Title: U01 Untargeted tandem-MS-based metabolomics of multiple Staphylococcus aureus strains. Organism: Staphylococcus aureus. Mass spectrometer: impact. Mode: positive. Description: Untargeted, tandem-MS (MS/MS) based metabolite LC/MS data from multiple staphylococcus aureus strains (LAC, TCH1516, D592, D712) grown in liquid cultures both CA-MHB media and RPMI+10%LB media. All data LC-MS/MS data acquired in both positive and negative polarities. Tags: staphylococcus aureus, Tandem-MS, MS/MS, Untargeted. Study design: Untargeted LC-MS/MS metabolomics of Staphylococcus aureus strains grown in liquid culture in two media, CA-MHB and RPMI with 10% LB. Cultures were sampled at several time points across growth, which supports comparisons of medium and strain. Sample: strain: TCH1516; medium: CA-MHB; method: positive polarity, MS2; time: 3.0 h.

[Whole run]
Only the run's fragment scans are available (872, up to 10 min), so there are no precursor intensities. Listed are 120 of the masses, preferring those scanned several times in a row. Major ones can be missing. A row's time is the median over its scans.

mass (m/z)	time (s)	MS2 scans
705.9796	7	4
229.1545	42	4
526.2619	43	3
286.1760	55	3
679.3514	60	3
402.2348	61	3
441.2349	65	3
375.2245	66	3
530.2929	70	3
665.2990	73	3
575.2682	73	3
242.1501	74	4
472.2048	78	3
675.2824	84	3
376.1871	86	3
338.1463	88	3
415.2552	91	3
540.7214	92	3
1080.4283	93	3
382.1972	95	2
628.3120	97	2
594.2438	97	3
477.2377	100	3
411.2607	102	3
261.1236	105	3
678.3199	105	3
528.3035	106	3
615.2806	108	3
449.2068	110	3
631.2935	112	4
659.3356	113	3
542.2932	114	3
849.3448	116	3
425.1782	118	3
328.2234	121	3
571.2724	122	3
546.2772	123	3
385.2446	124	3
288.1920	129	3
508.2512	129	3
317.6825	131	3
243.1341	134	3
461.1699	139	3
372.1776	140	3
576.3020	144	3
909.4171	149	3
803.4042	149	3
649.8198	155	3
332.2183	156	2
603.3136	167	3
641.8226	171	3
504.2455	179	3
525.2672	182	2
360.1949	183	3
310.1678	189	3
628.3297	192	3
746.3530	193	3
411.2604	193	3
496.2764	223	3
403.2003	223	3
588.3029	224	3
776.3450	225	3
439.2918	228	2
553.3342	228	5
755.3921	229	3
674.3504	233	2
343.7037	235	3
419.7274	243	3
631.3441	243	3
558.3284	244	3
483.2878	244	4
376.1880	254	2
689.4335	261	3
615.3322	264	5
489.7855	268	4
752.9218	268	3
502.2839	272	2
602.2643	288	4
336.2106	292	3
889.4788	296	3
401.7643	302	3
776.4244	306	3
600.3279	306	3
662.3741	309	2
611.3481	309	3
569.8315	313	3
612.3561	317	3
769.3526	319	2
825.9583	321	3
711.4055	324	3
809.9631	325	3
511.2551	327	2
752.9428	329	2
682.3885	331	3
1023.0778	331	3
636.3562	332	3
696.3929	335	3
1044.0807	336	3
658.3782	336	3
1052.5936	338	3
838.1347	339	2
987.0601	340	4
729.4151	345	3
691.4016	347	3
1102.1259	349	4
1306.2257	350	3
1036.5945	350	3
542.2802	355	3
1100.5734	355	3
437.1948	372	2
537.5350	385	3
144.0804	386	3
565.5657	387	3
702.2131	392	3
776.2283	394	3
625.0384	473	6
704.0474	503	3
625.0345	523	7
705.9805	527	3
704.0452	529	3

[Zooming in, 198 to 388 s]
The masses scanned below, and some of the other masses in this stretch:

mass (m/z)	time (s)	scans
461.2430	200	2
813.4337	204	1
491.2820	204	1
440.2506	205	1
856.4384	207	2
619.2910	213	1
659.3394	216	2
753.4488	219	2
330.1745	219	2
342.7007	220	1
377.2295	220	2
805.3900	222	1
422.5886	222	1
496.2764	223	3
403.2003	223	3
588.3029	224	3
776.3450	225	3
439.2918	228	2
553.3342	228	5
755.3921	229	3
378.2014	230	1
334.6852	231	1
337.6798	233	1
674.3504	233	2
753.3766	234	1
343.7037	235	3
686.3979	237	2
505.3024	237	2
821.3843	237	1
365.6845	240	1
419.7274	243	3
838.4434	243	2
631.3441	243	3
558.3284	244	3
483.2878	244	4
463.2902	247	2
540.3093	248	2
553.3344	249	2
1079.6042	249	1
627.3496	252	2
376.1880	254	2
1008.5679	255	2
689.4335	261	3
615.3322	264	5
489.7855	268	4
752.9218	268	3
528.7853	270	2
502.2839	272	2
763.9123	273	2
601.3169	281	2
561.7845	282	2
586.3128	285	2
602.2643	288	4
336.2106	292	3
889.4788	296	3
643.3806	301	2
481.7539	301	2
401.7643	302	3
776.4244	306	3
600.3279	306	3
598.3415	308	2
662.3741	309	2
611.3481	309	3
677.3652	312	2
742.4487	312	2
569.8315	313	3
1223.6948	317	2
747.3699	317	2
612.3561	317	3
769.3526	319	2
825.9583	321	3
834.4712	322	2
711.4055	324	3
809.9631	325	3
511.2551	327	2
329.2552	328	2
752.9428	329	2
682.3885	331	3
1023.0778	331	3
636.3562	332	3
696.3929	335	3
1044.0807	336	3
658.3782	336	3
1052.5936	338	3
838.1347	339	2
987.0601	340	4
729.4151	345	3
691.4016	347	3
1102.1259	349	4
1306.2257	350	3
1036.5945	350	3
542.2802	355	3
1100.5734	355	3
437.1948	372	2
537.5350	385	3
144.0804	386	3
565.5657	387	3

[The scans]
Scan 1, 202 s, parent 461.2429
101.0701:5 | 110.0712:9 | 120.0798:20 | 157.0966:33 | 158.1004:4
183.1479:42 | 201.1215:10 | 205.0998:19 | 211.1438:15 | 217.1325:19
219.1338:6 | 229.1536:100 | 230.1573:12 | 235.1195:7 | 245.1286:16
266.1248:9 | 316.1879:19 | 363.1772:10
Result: C20H37N4O6S+; most likely C20H36N4O6S as [M+H]+. No structure assigned. This scan alone may not settle the call.
Possible structures for C20H36N4O6S [M+H]+ (probability):
CCC(C)C(NC(=O)C1CCCN1C(=O)C(CCSC)NC(=O)C(N)C(C)O)C(=O)O (in silico), p=0.11
CSCCC(NC(=O)C(N)C(C)O)C(=O)N1CCCC1C(=O)NC(CC(C)C)C(=O)O (in silico), p=0.05
something else, p=0.84
Peak formulas, by exact mass:
101.0701 C4H9N2O+
110.0712 C5H8N3+
120.0798 C8H10N+
157.0966 C7H13N2O2+
183.1479 C10H19N2O+
201.1215 C9H17N2O3+
211.1438 C11H19N2O2+
217.1325 C13H17N2O+
219.1338 C9H19N2O4+
229.1536 C11H21N2O3+
235.1195 C11H15N4O2+
245.1286 C14H17N2O2+

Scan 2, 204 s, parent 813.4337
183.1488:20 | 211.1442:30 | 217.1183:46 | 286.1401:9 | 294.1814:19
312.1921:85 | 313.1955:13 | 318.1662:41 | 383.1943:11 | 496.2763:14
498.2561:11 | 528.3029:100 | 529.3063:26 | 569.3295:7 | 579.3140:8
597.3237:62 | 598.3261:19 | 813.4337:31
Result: C36H61N8O13+; most likely C36H60N8O13 as [M+H]+. No structure assigned.
Peak formulas, by exact mass:
183.1488 C10H19N2O+
211.1442 C11H19N2O2+
294.1814 C15H24N3O3+
813.4337 C36H61N8O13+ (precursor)

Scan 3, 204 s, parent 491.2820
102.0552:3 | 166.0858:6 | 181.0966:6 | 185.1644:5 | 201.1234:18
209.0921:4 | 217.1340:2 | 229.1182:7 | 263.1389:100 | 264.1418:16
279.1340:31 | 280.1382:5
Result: Ion formula probably C25H39N4O6+.
Peak formulas, by exact mass:
166.0858 C9H12NO2+
181.0966 C9H13N2O2+
185.1644 C10H21N2O+
201.1234 C9H17N2O3+
209.0921 C10H13N2O3+
229.1182 C10H17N2O4+
263.1389 C14H19N2O3+
279.1340 C14H19N2O4+

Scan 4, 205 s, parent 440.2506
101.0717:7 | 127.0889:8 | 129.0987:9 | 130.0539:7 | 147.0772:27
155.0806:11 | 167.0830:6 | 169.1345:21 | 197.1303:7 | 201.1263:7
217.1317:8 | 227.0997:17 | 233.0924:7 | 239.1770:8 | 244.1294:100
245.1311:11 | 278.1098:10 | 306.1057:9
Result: C20H34N5O6+; most likely C20H33N5O6 as [M+H]+. No structure assigned. This scan alone may not settle the call.
Possible structures for C20H33N5O6 [M+H]+ (probability):
CC(C)C(NC(=O)C1CCCN1)C(=O)N1CCCC1C(=O)NC(CCC(N)=O)C(=O)O (in silico), p=0.13
something else, p=0.87
Peak formulas, by exact mass:
101.0717 C4H9N2O+
147.0772 C5H11N2O3+
155.0806 C7H11N2O2+
169.1345 C9H17N2O+
201.1263 C14H17O+
227.0997 C5H15N4O6+
233.0924 C12H13N2O3+
244.1294 C10H18N3O4+
278.1098 C8H16N5O6+

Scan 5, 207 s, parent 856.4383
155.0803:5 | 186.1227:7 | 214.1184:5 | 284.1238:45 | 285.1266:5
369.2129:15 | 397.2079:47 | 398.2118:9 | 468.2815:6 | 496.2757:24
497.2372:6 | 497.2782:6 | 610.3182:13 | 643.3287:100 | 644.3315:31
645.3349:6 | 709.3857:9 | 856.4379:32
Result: C37H62N9O14+; most likely C37H61N9O14 as [M+H]+. No structure assigned.
Possible structures for C37H61N9O14 [M+H]+ (probability):
CCC(C)C(NC(=O)C(CCC(=O)O)NC(=O)CNC(=O)C1CCCN1C(=O)C(NC(=O)C(N)CC(N)=O)C(C)C)C(=O)NC(C(=O)NC(CCC(=O)O)C(=O)O)C(C)C (in silico), p=0.07
CC(C)CC(NC(=O)C(CCC(=O)O)NC(=O)CNC(=O)C1CCCN1C(=O)C(NC(=O)C(N)CC(N)=O)C(C)C)C(=O)NC(C(=O)NC(CCC(=O)O)C(=O)O)C(C)C (in silico), p=0.04
something else, p=0.89
Peak formulas, by exact mass:
155.0803 C7H11N2O2+
186.1227 C8H16N3O2+
214.1184 C9H16N3O3+
856.4379 C37H62N9O14+ (precursor)

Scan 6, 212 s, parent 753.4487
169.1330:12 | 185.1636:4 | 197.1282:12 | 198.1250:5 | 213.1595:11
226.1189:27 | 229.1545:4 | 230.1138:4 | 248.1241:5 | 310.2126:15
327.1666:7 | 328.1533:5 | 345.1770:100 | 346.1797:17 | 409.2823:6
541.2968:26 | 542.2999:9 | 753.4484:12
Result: C35H61N8O10+; most likely C35H60N8O10 as [M+H]+. No structure assigned.
Possible structures for C35H60N8O10 [M+H]+ (probability):
CC(C)CC(NC(=O)C(N)C(C)C)C(=O)N1CCCC1C(=O)NC(C(=O)N1CCCC1C(=O)NC(CCC(N)=O)C(=O)NC(C(=O)O)C(C)O)C(C)C (in silico), p=0.06
CCC(C)C(NC(=O)C(N)C(C)C)C(=O)N1CCCC1C(=O)NC(C(=O)N1CCCC1C(=O)NC(CCC(N)=O)C(=O)NC(C(=O)O)C(C)O)C(C)C (in silico), p=0.04
something else, p=0.90
Peak formulas, by exact mass:
169.1330 C9H17N2O+
185.1636 C10H21N2O+
197.1282 C10H17N2O2+
213.1595 C11H21N2O2+
226.1189 C10H16N3O3+
310.2126 C16H28N3O3+
753.4484 C35H61N8O10+ (precursor)

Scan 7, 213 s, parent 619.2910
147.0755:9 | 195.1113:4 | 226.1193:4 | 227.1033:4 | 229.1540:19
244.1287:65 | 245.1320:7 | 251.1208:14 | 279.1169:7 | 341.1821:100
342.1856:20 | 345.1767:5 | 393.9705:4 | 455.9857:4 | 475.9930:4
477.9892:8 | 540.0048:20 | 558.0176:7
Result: C29H43N6O7S+; most likely C29H42N6O7S as [M+H]+. No structure assigned.
Possible structures for C29H42N6O7S [M+H]+ (probability):
CSCCC(N)C(=O)NC(Cc1ccccc1)C(=O)N1CCCC1C(=O)N1CCCC1C(=O)NC(CCC(N)=O)C(=O)O (in silico), p=0.19
something else, p=0.81
Peak formulas, by exact mass:
147.0755 C5H11N2O3+
195.1113 C10H15N2O2+
229.1540 C11H21N2O3+
244.1287 C10H18N3O4+
251.1208 C13H19N2OS+

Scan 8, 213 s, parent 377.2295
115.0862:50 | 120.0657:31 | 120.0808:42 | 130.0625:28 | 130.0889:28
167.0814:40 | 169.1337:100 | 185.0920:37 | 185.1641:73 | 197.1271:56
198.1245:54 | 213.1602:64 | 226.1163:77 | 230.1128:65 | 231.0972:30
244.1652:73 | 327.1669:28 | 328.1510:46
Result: Ion formula probably C17H33N2O7+. The call may need more than this one scan.
Peak formulas, by exact mass:
115.0862 C5H11N2O+
120.0657 C4H10NO3+
120.0808 C8H10N+
167.0814 C8H11N2O2+
169.1337 C9H17N2O+
185.0920 C8H13N2O3+
185.1641 C10H21N2O+
197.1271 C10H17N2O2+
213.1602 C11H21N2O2+
231.0972 C9H15N2O5+

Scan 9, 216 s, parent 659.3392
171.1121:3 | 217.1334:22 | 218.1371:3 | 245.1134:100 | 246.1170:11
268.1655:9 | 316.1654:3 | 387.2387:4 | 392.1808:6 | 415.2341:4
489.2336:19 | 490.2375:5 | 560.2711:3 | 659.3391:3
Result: Likely CC(NC(=O)C(N)C(C)C)C(=O)N1CCCC1C(=O)NC(Cc1ccccc1)C(=O)N1CCCC1C(=O)NC(CCC(=O)O)C(=O)O or a close isomer (C32H46N6O9, [M+H]+). Likely class: Carboxylic acids and derivatives.
Peak formulas, by exact mass:
217.1334 C13H17N2O+
268.1655 C13H22N3O3+
392.1808 C19H26N3O6+
659.3391 C32H47N6O9+ (precursor)

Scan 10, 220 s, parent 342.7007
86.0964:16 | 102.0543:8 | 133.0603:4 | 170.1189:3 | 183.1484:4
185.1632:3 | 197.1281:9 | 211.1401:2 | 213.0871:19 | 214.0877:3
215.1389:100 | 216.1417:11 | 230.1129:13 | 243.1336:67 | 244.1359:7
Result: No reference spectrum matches. No formula scored well. Low-mass fragments fit 102.0543 C4H8NO2+, 86.0964 C5H12N+. Often a marker: 86.0964 (leucine or isoleucine immonium); isomers are possible.

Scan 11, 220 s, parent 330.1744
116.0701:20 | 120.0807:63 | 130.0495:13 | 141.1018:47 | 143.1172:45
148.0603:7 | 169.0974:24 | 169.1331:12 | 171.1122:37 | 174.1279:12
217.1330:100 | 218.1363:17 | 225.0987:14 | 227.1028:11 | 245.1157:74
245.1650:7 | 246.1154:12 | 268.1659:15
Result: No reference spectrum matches. No formula scored well. Low-mass fragments fit 174.1279 C12H16N+, 130.0495 C5H8NO3+, 120.0807 C8H10N+, 116.0701 C5H10NO2+. Often a marker: 120.0807 (phenylalanine immonium); isomers are possible.

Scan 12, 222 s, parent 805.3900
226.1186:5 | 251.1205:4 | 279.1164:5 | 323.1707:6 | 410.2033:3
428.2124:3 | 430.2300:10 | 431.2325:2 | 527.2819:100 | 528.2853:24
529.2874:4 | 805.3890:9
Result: C37H57N8O10S+; most likely C37H56N8O10S as [M+H]+. No structure assigned.
Possible structures for C37H56N8O10S [M+H]+ (probability):
CSCCC(N)C(=O)NC(Cc1ccccc1)C(=O)N1CCCC1C(=O)N1CCCC1C(=O)NC(CCC(N)=O)C(=O)NC(CO)C(=O)NC(C(=O)O)C(C)C (in silico), p=0.21
something else, p=0.79
Peak formulas, by exact mass:
226.1186 C10H16N3O3+

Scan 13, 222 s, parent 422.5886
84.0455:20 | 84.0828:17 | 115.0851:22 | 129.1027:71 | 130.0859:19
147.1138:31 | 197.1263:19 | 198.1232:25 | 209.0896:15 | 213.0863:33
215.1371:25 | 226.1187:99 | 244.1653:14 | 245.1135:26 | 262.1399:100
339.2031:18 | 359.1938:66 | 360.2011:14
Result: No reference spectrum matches. No formula scored well. Low-mass fragments fit 115.0851 C5H11N2O+, 84.0455 C4H6NO+. Often a marker: 84.0455 (glutamate or glutamine fragment); isomers are possible.

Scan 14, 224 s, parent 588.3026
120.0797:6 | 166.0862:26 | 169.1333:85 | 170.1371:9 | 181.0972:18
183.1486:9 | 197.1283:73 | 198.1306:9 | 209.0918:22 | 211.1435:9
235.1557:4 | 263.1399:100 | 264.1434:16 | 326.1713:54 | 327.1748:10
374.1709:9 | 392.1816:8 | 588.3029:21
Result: Likely CC(C)C(NC(=O)C1CCCN1)C(=O)NC(CCC(=O)O)C(=O)N1CCCC1C(=O)NC(Cc1ccccc1)C(=O)O or a close isomer (C29H41N5O8, [M+H]+).
Peak formulas, by exact mass:
120.0797 C8H10N+
166.0862 C9H12NO2+
169.1333 C9H17N2O+
181.0972 C9H13N2O2+
183.1486 C10H19N2O+
197.1283 C10H17N2O2+
209.0918 C10H13N2O3+
211.1435 C11H19N2O2+
235.1557 C12H19N4O+
263.1399 C14H19N2O3+
326.1713 C15H24N3O5+
374.1709 C19H24N3O5+
588.3029 C29H42N5O8+ (precursor)

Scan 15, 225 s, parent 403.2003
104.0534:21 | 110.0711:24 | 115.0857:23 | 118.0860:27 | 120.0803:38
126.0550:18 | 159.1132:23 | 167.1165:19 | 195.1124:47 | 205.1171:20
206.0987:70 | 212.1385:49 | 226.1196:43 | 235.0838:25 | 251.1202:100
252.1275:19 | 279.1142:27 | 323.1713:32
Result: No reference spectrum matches. No formula scored well. Low-mass fragments fit 120.0803 C8H10N+, 118.0860 C5H12NO2+, 115.0857 C5H11N2O+. Often a marker: 120.0803 (phenylalanine immonium); isomers are possible.

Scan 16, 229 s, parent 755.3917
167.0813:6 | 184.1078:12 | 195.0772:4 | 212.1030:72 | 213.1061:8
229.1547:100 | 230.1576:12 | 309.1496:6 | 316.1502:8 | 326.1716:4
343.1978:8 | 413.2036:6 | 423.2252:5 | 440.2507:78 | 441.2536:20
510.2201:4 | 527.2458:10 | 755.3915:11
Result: C33H55N8O12+; most likely C33H54N8O12 as [M+H]+. No structure assigned.
Peak formulas, by exact mass:
167.0813 C8H11N2O2+
184.1078 C8H14N3O2+
195.0772 C9H11N2O3+
212.1030 C9H14N3O3+
229.1547 C11H21N2O3+
510.2201 C22H32N5O9+
755.3915 C33H55N8O12+ (precursor)

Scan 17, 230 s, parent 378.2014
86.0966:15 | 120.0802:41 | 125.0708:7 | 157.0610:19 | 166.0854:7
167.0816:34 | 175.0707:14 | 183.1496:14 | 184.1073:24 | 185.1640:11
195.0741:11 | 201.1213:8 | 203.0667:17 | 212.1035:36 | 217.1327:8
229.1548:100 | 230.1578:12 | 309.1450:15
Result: Reads as magnesium adduct ion (MgC18H30N2O5+).

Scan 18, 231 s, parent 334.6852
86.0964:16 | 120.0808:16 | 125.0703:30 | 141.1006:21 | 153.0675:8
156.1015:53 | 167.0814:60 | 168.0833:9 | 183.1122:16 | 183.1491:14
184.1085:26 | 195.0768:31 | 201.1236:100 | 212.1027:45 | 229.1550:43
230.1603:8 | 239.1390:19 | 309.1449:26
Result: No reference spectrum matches. No formula scored well. Low-mass fragments fit 120.0808 C8H10N+, 86.0964 C5H12N+. Often a marker: 120.0808 (phenylalanine immonium), 86.0964 (leucine or isoleucine immonium); isomers are possible.

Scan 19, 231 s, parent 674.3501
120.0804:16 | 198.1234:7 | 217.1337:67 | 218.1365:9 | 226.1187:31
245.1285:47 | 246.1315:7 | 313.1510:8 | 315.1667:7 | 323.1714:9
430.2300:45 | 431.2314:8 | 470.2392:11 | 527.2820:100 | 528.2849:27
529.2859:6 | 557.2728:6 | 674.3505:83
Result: Likely CC(C)C(NC(=O)C(CO)NC(=O)C(CCC(N)=O)NC(=O)C1CCCN1C(=O)C1CCCN1C(=O)C(N)Cc1ccccc1)C(=O)O or a close isomer (C32H47N7O9, [M+H]+). Likely class: Polypeptides.
Peak formulas, by exact mass:
120.0804 C8H10N+
198.1234 C9H16N3O2+
217.1337 C13H17N2O+
226.1187 C10H16N3O3+
245.1285 C14H17N2O2+
674.3505 C32H48N7O9+ (precursor)

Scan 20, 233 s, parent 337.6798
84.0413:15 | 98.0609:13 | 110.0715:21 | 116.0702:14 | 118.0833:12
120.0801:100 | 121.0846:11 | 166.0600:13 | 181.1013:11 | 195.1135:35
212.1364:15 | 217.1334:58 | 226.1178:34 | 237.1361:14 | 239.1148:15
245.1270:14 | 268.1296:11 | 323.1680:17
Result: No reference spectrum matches. No formula scored well. Low-mass fragments fit 116.0702 C5H10NO2+, 98.0609 C5H8NO+.

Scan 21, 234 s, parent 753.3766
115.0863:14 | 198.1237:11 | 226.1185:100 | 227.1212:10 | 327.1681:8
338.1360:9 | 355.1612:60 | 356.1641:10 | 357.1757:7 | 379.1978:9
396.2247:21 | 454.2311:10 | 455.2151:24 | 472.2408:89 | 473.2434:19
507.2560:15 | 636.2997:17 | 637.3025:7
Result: C33H53N8O12+; most likely C33H52N8O12 as [M+H]+. No structure assigned.
Peak formulas, by exact mass:
115.0863 C5H11N2O+
198.1237 C9H16N3O2+
226.1185 C10H16N3O3+

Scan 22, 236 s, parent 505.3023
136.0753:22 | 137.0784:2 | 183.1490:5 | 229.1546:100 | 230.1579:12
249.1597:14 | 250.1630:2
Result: Tentatively CCC(C)C(NC(=O)C1CCCN1C(=O)C(NC(=O)C(N)Cc1ccc(O)cc1)C(C)CC)C(=O)O or a related isomer (C26H40N4O6, [M+H]+).
Possible structures for C26H40N4O6 [M+H]+ (probability):
CCC(C)C(NC(=O)C1CCCN1C(=O)C(NC(=O)C(N)Cc1ccc(O)cc1)C(C)CC)C(=O)O, p=0.38
CCC(C)C(NC(=O)C1CCCN1C(=O)C(CC(C)C)NC(=O)C(N)Cc1ccc(O)cc1)C(=O)O (in silico), p=0.03
CCC(C)C(NC(=O)C(N)Cc1ccc(O)cc1)C(=O)N1CCCC1C(=O)NC(CC(C)C)C(=O)O (in silico), p=0.03
something else, p=0.56
Peak formulas, by exact mass:
136.0753 C8H10NO+
183.1490 C10H19N2O+
229.1546 C11H21N2O3+
249.1597 C14H21N2O2+

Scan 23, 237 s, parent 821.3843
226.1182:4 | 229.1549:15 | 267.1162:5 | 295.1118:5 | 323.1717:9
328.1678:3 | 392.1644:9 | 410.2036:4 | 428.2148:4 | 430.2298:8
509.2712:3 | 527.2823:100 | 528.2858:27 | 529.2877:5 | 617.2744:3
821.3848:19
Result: C37H57N8O11S+; most likely C37H56N8O11S as [M+H]+. No structure assigned.
Possible structures for C37H56N8O11S [M+H]+ (probability):
CC(C)C(NC(=O)C(CO)NC(=O)C(CCC(N)=O)NC(=O)C1CCCN1C(=O)C1CCCN1C(=O)C(Cc1ccccc1)NC(=O)C(N)CCS(C)=O)C(=O)O (in silico), p=0.14
something else, p=0.86
Peak formulas, by exact mass:
226.1182 C10H16N3O3+
229.1549 C11H21N2O3+
821.3848 C37H57N8O11S+ (precursor)

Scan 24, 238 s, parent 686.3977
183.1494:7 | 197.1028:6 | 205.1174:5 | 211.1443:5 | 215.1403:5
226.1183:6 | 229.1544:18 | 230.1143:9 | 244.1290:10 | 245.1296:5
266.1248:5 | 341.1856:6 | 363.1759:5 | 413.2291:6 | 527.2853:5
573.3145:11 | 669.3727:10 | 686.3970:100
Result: C33H52N9O7+; most likely C33H51N9O7 as [M+H]+. No structure assigned.
Possible structures for C33H51N9O7 [M+H]+ (probability):
CCC(C)C(NC(=O)C1CCCN1C(=O)C(Cc1ccccc1)NC(=O)C1CCCN1C(=O)CNC(=O)C(N)CCCNC(=N)N)C(=O)O, p=0.46
something else, p=0.54
Peak formulas, by exact mass:
183.1494 C10H19N2O+
211.1443 C11H19N2O2+
215.1403 C10H19N2O3+
226.1183 C10H16N3O3+
229.1544 C11H21N2O3+
527.2853 C28H39N4O6+
669.3727 C33H49N8O7+ (loss of NH3)
686.3970 C33H52N9O7+ (precursor)

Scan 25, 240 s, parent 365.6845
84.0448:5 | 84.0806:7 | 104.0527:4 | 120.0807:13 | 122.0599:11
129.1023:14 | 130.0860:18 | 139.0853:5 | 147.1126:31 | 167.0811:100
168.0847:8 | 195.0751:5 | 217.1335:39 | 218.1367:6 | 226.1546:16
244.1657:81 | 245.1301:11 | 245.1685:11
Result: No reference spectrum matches. No formula scored well. Low-mass fragments fit 120.0807 C8H10N+, 84.0806 C5H10N+.

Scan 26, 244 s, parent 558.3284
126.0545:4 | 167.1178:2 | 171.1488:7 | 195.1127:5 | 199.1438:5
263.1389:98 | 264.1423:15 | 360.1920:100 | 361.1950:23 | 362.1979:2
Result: Likely CC(C)C(N)C(=O)NC(C(=O)N1CCCC1C(=O)N1CCCC1C(=O)NC(Cc1ccccc1)C(=O)O)C(C)C or a close isomer (C29H43N5O6, [M+H]+).
Peak formulas, by exact mass:
126.0545 C6H8NO2+
171.1488 C9H19N2O+
195.1127 C10H15N2O2+
199.1438 C10H19N2O2+
263.1389 C14H19N2O3+
360.1920 C19H26N3O4+

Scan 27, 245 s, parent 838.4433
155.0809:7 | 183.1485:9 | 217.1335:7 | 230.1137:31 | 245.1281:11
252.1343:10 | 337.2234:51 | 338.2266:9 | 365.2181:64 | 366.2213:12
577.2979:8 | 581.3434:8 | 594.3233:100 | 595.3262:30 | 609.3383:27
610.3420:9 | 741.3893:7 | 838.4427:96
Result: Tentatively CCC(C)C(NC(=O)C1CCCN1C(=O)CNC(=O)C1CCCN1C(=O)C(Cc1ccccc1)NC(=O)C1CCCN1)C(=O)N1CCCC1C(=O)NC(CC(N)=O)C(=O)O or a related isomer (C41H59N9O10, [M+H]+).
Peak formulas, by exact mass:
155.0809 C7H11N2O2+
183.1485 C10H19N2O+
217.1335 C13H17N2O+
245.1281 C14H17N2O2+
252.1343 C12H18N3O3+
741.3893 C36H53N8O9+ (loss of C5H7NO)
838.4427 C41H60N9O10+ (precursor)

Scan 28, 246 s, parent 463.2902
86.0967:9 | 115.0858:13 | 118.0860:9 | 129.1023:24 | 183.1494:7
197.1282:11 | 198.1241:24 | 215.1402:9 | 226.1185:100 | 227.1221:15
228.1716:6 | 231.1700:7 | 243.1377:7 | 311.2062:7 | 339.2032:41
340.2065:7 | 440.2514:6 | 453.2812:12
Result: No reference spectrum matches. No formula scored well. Low-mass fragments fit 118.0860 C5H12NO2+, 115.0858 C5H11N2O+, 86.0967 C5H12N+.

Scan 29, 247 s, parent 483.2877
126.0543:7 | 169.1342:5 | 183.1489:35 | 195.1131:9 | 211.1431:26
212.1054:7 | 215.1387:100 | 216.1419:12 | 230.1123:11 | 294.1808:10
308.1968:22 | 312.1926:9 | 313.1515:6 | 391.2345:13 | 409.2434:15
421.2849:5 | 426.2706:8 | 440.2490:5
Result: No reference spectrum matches. Tentative formulas, best first: C25H43N2O5S+, score 0.17.

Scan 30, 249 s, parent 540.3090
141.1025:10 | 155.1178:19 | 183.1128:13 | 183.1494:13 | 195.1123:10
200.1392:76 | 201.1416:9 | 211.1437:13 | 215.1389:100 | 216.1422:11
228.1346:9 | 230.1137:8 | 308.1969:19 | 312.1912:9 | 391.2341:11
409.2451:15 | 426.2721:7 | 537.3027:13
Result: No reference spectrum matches. Tentative formulas, best first: C27H46N3O6S+, score 0.31; C30H42N3O6+, score 0.10.

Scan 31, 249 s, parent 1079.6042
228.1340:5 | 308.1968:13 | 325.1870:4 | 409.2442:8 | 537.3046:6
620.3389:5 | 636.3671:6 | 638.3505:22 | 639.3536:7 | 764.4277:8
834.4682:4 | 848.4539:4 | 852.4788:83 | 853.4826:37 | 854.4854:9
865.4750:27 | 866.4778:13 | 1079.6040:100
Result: Tentatively CCC(C)C(NC(=O)C(N)CC(N)=O)C(=O)N1CCCC1C(=O)N1CCCC1C(=O)NC(CC(C)C)C(=O)NC(C(=O)NC(CCC(N)=O)C(=O)NC(C(=O)N1CCCC1C(=O)NC(C(=O)O)C(C)C)C(C)O)C(C)O or a related isomer (C49H82N12O15, [M+H]+).
Possible structures for C49H82N12O15 [M+H]+ (probability):
CCC(C)C(NC(=O)C(N)CC(N)=O)C(=O)N1CCCC1C(=O)N1CCCC1C(=O)NC(CC(C)C)C(=O)NC(C(=O)NC(CCC(N)=O)C(=O)NC(C(=O)N1CCCC1C(=O)NC(C(=O)O)C(C)C)C(C)O)C(C)O, p=0.34
CC(C)CC(NC(=O)C1CCCN1C(=O)C1CCCN1C(=O)C(CC(C)C)NC(=O)C(N)CC(N)=O)C(=O)NC(C(=O)NC(CCC(N)=O)C(=O)NC(C(=O)N1CCCC1C(=O)NC(C(=O)O)C(C)C)C(C)O)C(C)O (in silico), p=0.03
something else, p=0.63
Peak formulas, by exact mass:
228.1340 C10H18N3O3+
308.1968 C16H26N3O3+
1079.6040 C49H83N12O15+ (precursor)

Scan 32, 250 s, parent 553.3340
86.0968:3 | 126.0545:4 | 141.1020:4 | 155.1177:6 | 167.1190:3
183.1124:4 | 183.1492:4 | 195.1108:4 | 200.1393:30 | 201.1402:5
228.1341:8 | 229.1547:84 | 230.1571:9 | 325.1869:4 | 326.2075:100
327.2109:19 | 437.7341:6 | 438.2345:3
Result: Tentatively CCC(C)C(NC(=O)C(N)CC(N)=O)C(=O)N1CCCC1C(=O)N1CCCC1C(=O)NC(CC(C)C)C(=O)O or a related isomer (C26H44N6O7, [M+H]+).
Peak formulas, by exact mass:
126.0545 C6H8NO2+
155.1177 C8H15N2O+
183.1124 C9H15N2O2+
200.1393 C9H18N3O2+
228.1341 C10H18N3O3+
229.1547 C11H21N2O3+
326.2075 C16H28N3O4+

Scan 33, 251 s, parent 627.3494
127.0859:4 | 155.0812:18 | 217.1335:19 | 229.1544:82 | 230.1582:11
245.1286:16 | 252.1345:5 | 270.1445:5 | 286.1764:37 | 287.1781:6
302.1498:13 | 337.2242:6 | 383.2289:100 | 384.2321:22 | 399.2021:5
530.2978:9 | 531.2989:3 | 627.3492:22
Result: Likely Isoleucine, L-prolyl-phenylalanyl-prolylglycyl-prolyl-, CCC(C)C(NC(=O)C1CCCN1C(=O)CNC(=O)C1CCCN1C(=O)C(Cc1ccccc1)NC(=O)C1CCCN1)C(=O)O or a close isomer (C32H46N6O7, [M+H]+).
Peak formulas, by exact mass:
155.0812 C7H11N2O2+
217.1335 C13H17N2O+
229.1544 C11H21N2O3+
245.1286 C14H17N2O2+
252.1345 C12H18N3O3+
270.1445 C12H20N3O4+
286.1764 C13H24N3O4+
302.1498 C16H20N3O3+
399.2021 C21H27N4O4+
530.2978 C27H40N5O6+ (loss of C5H7NO)
627.3492 C32H47N6O7+ (precursor)

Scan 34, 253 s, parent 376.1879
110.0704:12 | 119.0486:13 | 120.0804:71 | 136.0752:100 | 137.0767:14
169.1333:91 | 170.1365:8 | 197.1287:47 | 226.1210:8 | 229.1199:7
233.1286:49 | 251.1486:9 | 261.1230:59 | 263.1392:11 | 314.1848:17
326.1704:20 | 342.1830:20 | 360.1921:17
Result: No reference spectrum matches. No formula scored well. Low-mass fragments fit 120.0804 C8H10N+. Often a marker: 120.0804 (phenylalanine immonium); isomers are possible.

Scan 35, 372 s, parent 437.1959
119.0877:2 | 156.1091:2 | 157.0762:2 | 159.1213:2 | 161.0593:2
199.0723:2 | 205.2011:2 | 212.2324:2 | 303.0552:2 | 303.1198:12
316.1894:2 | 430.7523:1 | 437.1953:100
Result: The ion is C24H30NaO6+. This scan alone may not settle the call.

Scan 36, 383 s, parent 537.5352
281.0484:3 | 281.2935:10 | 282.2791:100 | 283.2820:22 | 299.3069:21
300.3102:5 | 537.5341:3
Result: Tentatively N-[2-(hexadecanoylamino)ethyl]hexadecanamide, CCCCCCCCCCCCCCCC(=O)NCCNC(=O)CCCCCCCCCCCCCCC or a related isomer (C34H68N2O2, [M+H]+).
Peak formulas, by exact mass:
281.2935 C18H37N2+
282.2791 C18H36NO+
299.3069 C18H39N2O+
537.5341 C34H69N2O2+ (precursor)

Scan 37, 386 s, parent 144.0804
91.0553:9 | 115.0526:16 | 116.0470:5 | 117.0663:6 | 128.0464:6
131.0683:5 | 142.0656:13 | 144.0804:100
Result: The ion is C10H10N+.

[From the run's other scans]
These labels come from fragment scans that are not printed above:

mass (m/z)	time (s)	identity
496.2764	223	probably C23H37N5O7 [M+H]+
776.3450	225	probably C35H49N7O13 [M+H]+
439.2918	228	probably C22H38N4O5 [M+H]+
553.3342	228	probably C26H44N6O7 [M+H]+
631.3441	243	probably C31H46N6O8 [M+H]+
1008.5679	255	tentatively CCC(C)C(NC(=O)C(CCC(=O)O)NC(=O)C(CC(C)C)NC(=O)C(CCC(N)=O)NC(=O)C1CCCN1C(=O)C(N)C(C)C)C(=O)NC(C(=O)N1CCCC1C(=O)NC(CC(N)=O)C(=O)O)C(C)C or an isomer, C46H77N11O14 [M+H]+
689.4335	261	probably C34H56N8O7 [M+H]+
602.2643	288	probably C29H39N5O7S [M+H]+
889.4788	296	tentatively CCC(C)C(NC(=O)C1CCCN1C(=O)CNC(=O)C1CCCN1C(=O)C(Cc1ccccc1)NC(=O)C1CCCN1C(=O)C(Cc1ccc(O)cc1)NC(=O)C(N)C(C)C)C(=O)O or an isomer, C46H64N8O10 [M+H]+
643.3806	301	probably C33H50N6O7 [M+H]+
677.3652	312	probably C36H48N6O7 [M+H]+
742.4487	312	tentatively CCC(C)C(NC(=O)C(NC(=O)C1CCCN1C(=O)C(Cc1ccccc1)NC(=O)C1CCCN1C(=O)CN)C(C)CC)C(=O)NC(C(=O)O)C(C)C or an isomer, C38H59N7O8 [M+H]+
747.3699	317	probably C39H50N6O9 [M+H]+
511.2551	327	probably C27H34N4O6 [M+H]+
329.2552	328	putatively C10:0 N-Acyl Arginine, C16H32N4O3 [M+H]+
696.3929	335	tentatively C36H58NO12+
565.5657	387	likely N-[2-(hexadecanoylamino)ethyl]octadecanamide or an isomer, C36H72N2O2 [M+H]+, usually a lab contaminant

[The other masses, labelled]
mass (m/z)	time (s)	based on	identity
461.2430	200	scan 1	probably C20H36N4O6S [M+H]+
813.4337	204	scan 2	probably C36H60N8O13 [M+H]+
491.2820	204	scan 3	tentatively C25H39N4O6+
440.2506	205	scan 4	probably C20H33N5O6 [M+H]+
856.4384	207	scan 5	probably C37H61N9O14 [M+H]+
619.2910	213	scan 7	probably C29H42N6O7S [M+H]+
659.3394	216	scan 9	likely CC(NC(=O)C(N)C(C)C)C(=O)N1CCCC1C(=O)NC(Cc1ccccc1)C(=O)N1CCCC1C(=O)NC(CCC(=O)O)C(=O)O or an isomer, C32H46N6O9 [M+H]+
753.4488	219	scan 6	probably C35H60N8O10 [M+H]+
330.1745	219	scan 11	unassigned
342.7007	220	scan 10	unassigned
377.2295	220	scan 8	tentatively C17H33N2O7+
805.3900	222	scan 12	probably C37H56N8O10S [M+H]+
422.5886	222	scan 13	unassigned
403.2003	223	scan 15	unassigned
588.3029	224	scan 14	likely CC(C)C(NC(=O)C1CCCN1)C(=O)NC(CCC(=O)O)C(=O)N1CCCC1C(=O)NC(Cc1ccccc1)C(=O)O or an isomer, C29H41N5O8 [M+H]+
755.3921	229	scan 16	probably C33H54N8O12 [M+H]+
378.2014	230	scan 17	probably a magnesium adduct ion
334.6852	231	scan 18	unassigned
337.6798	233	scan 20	unassigned
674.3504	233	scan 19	likely CC(C)C(NC(=O)C(CO)NC(=O)C(CCC(N)=O)NC(=O)C1CCCN1C(=O)C1CCCN1C(=O)C(N)Cc1ccccc1)C(=O)O or an isomer, C32H47N7O9 [M+H]+
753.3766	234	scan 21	probably C33H52N8O12 [M+H]+
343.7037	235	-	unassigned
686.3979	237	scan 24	probably C33H51N9O7 [M+H]+
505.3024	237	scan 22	tentatively CCC(C)C(NC(=O)C1CCCN1C(=O)C(NC(=O)C(N)Cc1ccc(O)cc1)C(C)CC)C(=O)O or an isomer, C26H40N4O6 [M+H]+
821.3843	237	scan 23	probably C37H56N8O11S [M+H]+
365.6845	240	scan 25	unassigned
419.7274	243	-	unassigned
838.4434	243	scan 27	tentatively CCC(C)C(NC(=O)C1CCCN1C(=O)CNC(=O)C1CCCN1C(=O)C(Cc1ccccc1)NC(=O)C1CCCN1)C(=O)N1CCCC1C(=O)NC(CC(N)=O)C(=O)O or an isomer, C41H59N9O10 [M+H]+
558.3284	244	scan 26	likely CC(C)C(N)C(=O)NC(C(=O)N1CCCC1C(=O)N1CCCC1C(=O)NC(Cc1ccccc1)C(=O)O)C(C)C or an isomer, C29H43N5O6 [M+H]+
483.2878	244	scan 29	unassigned
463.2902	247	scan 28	unassigned
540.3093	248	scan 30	unassigned
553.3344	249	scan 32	tentatively CCC(C)C(NC(=O)C(N)CC(N)=O)C(=O)N1CCCC1C(=O)N1CCCC1C(=O)NC(CC(C)C)C(=O)O or an isomer, C26H44N6O7 [M+H]+
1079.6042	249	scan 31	tentatively CCC(C)C(NC(=O)C(N)CC(N)=O)C(=O)N1CCCC1C(=O)N1CCCC1C(=O)NC(CC(C)C)C(=O)NC(C(=O)NC(CCC(N)=O)C(=O)NC(C(=O)N1CCCC1C(=O)NC(C(=O)O)C(C)C)C(C)O)C(C)O or an isomer, C49H82N12O15 [M+H]+
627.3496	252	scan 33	likely Isoleucine, L-prolyl-phenylalanyl-prolylglycyl-prolyl- or an isomer, C32H46N6O7 [M+H]+
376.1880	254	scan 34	unassigned
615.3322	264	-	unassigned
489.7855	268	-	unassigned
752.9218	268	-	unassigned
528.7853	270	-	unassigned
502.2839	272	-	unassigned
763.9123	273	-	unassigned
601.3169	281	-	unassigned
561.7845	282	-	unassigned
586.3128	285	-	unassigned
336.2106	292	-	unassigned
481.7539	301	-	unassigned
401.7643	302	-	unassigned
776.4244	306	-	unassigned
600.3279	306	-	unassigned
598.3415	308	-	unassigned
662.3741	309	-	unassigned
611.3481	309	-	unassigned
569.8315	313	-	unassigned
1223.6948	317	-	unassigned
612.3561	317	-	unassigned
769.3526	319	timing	probably [M+Na]+ of the molecule that gives 747.3699 (C39H50N6O9)
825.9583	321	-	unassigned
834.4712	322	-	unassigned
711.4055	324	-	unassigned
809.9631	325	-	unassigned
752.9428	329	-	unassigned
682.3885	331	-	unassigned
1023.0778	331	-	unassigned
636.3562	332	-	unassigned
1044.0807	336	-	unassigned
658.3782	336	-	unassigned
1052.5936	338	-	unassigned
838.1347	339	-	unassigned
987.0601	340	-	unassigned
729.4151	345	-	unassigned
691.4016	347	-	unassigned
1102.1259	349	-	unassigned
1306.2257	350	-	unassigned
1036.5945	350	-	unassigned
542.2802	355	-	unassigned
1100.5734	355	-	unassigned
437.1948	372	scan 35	probably C24H30NaO6+
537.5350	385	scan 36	tentatively N-[2-(hexadecanoylamino)ethyl]hexadecanamide or an isomer, C34H68N2O2 [M+H]+, usually a lab contaminant
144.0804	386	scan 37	probably C10H10N+

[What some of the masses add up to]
- At 317 s, 2 masses probably come from one molecule, C39H50N6O9: 747.3699 [M+H]+ and 769.3526 [M+Na]+.